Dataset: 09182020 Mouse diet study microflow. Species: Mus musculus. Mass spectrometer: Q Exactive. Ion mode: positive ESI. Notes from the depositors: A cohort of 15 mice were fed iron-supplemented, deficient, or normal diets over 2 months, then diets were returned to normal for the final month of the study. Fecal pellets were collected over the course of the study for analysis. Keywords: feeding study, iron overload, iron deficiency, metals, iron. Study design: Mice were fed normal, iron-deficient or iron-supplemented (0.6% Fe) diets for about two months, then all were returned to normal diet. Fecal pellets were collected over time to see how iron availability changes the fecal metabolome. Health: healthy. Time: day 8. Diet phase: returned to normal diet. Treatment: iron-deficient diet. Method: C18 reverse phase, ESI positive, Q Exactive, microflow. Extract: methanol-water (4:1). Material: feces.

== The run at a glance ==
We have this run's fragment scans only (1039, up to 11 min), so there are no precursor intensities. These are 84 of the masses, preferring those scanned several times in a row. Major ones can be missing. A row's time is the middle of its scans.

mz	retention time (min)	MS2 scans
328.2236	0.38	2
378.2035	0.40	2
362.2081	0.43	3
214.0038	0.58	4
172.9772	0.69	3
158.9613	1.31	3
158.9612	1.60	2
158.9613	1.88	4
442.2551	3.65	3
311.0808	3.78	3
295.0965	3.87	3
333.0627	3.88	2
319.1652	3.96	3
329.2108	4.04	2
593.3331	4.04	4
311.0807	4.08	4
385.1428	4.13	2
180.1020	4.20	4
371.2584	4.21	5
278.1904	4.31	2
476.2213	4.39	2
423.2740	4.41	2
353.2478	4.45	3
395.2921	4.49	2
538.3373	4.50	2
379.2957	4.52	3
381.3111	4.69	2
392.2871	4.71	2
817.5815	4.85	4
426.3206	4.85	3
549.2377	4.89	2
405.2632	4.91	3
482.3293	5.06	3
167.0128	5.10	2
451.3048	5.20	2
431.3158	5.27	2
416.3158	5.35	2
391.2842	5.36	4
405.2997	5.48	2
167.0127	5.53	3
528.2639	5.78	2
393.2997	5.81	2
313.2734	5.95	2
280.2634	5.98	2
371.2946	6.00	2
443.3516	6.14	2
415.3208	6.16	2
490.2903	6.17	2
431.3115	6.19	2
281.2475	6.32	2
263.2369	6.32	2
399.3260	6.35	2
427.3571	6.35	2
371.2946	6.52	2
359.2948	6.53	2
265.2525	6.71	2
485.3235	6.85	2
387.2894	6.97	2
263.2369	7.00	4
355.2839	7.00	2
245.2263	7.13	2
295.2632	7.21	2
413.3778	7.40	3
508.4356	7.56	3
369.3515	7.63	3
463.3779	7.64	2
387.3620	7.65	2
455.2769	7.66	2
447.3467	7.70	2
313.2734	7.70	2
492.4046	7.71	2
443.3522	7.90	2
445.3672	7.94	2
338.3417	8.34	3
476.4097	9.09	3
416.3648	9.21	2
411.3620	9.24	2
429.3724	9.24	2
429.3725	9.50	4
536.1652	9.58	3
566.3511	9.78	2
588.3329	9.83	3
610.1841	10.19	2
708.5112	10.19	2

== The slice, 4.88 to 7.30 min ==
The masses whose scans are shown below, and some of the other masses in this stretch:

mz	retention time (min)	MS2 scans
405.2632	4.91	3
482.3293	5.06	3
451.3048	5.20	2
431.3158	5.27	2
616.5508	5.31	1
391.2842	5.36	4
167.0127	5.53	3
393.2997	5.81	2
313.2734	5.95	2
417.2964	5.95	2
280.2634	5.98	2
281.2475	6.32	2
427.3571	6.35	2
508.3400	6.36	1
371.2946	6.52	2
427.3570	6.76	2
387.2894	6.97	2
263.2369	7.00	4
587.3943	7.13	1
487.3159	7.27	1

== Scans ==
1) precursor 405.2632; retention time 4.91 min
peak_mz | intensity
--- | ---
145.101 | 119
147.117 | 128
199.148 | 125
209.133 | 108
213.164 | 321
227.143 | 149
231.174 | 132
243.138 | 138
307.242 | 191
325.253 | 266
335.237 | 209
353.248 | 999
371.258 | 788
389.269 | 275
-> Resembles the [M+H]+ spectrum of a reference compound (C=C(C)COC(=O)CCC(C)C1CCC2C3C(O)CC4CC(O)CCC4(C)C3CC(=O)C12C, m/z 461.3262); the precursor differs by -C4H8. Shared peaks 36, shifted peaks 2. That gives C24H36O5 ([M+H]+). The formula is firmer than the structure.
Assigned peaks:
145.101: C11H13+
147.117: C11H15+
199.148: C15H19+
213.164: C16H21+ (loss of C8H16O5)
227.143: C16H19O+ (loss of C8H18O4)
231.174: C16H23O+ (loss of C8H14O4)
243.138: C16H19O2+ (loss of C8H18O3)
307.242: C23H31+
325.253: C23H33O+ (loss of CH4O4)

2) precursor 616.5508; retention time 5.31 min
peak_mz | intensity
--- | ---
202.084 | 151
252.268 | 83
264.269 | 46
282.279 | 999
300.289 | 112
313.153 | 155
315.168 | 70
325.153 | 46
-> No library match. Candidate ion formulas, none certain: C36H74NO6+, score 0.86. The first would be C36H70O6 as [M+NH4]+. Under C36H74NO6+: assigned ions: 300.289 C18H38NO2+, 282.279 C18H36NO+, 264.269 C18H34N+, 252.268 C17H34N+.

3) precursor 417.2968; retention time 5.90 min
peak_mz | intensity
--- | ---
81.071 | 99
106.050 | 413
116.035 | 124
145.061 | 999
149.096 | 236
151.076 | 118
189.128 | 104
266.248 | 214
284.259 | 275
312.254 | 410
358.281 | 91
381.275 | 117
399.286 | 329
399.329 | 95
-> Likely formula C21H40N2O6 ([M+H]+, ion C21H41N2O6+). This scan alone may not settle the call. Estimated probability 0.70.
Assigned peaks:
81.071: C6H9+
106.050: C3H8NO3+
116.035: C4H6NO3+
145.061: C5H9N2O3+
149.096: C10H13O+
151.076: C9H11O2+
189.128: C13H17O+
266.248: C17H32NO+ (loss of C4H9NO5)
284.259: C17H34NO2+ (loss of C4H7NO4)
312.254: C18H34NO3+ (loss of C3H7NO3)
381.275: C21H37N2O4+ (loss of 2 H2O)
399.286: C21H39N2O5+ (loss of H2O)
Structure candidates for C21H40N2O6 [M+H]+, most likely first:
CCCCCCCCCCCCCC(O)CC(=O)NCC(=O)NC(CO)C(=O)O (in silico), p=9%
CC(C)CCCCCCCCCCC(O)CC(=O)NCC(=O)NC(CO)C(=O)O (in silico), p=4%
none of these, p=87%

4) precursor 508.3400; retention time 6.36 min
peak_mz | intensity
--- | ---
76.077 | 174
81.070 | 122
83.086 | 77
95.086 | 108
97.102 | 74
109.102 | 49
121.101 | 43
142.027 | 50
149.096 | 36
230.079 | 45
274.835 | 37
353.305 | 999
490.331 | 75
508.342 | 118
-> Likely formula C25H50NO7P ([M+H]+, ion C25H51NO7P+). Estimated probability 0.77. Likely class: Glycerophospholipids.
Assigned peaks:
76.077: C3H10NO+
81.070: C6H9+
83.086: C6H11+
95.086: C7H11+
97.102: C7H13+
109.102: C8H13+
142.027: C2H9NO4P+
230.079: C6H17NO6P+
353.305: C22H41O3+ (loss of C3H10NO4P)
490.331: C25H49NO6P+ (loss of H2O)
508.342: C25H51NO7P+ (precursor)
Structure candidates for C25H50NO7P [M+H]+, most likely first:
CCCCCCCCCC=CCCCCCCCC(=O)OCC(O)COP(=O)(O)OCCNC (in silico), p=15%
CCCCCCC1CC1CCCCCCCCCC(=O)OCC(O)COP(=O)(O)OCCNC (in silico), p=4%
none of these, p=81%

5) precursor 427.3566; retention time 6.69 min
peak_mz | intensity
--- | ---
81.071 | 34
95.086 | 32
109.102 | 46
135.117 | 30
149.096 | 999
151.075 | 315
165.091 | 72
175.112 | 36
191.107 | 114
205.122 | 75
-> Likely formula C29H46O2 ([M+H]+, ion C29H47O2+). Estimated probability 0.84. Likely class: Prenol lipids.
Assigned peaks:
109.102: C8H13+
149.096: C10H13O+
151.075: C9H11O2+
165.091: C10H13O2+
191.107: C12H15O2+
205.122: C13H17O2+
Structure candidates for C29H46O2 [M+H]+, most likely first:
CC(C)=CCCC(C)=CCCC(C)CCCC1(C)CCc2c(C)c(O)c(C)c(C)c2O1, p=43%
CC(C)=CCCC(C)=CCCC(C)=CCCC(C)CCc1c(C)c(O)c(C)c(C)c1O, p=11%
none of these, p=46%

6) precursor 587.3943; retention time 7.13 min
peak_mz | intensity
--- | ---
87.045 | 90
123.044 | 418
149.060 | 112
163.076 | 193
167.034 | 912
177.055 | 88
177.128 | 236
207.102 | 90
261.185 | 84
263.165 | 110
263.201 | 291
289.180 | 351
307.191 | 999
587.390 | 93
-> Tentatively Integracin B, CCCC(O)CCCCCCCc1cc(O)cc(O)c1C(=O)OC(CCC)CCCCCCCc1cc(O)cc(O)c1 or a related isomer (C35H54O7, [M+H]+). Estimated probability 0.57.
Assigned peaks:
87.045: C4H7O2+
123.044: C7H7O2+
149.060: C9H9O2+
163.076: C10H11O2+
167.034: C8H7O4+
177.055: C10H9O3+
177.128: C12H17O+
207.102: C12H15O3+
261.185: C17H25O2+
263.165: C16H23O3+
263.201: C17H27O2+
289.180: C18H25O3+
307.191: C18H27O4+
587.390: C35H55O7+ (precursor)

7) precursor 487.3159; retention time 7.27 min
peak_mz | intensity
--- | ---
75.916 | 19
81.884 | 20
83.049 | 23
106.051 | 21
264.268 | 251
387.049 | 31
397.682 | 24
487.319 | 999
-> Ion formula probably C28H43N2O5+. Estimated probability 0.62.
Assigned peaks:
83.049: C5H7O+
106.051: C3H8NO3+
264.268: C18H34N+
487.319: C28H43N2O5+ (precursor)
Structure candidates for C28H42N2O5 [M+H]+, most likely first:
fenoxedil, CCCCOc1ccc(OCC(=O)N(CCN(CC)CC)c2cc(OCC)ccc2OCC)cc1, p=15%
none of these, p=85%

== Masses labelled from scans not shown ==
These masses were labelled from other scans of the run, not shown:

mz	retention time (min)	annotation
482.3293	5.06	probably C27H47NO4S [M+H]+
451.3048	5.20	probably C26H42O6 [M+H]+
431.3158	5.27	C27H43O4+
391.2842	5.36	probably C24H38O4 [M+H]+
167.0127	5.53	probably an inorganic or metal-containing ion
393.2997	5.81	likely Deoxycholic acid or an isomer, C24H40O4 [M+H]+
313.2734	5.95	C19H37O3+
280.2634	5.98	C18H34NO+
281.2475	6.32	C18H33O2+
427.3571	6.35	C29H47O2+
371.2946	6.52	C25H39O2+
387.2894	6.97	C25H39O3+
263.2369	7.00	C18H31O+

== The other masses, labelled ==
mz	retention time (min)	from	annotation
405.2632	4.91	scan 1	probably C24H36O5 [M+H]+
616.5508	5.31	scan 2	unknown
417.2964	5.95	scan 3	probably C21H40N2O6 [M+H]+
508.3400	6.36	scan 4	probably C25H50NO7P [M+H]+
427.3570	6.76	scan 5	probably C29H46O2 [M+H]+
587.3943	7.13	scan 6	tentatively Integracin B or an isomer, C35H54O7 [M+H]+
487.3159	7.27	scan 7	tentatively C28H43N2O5+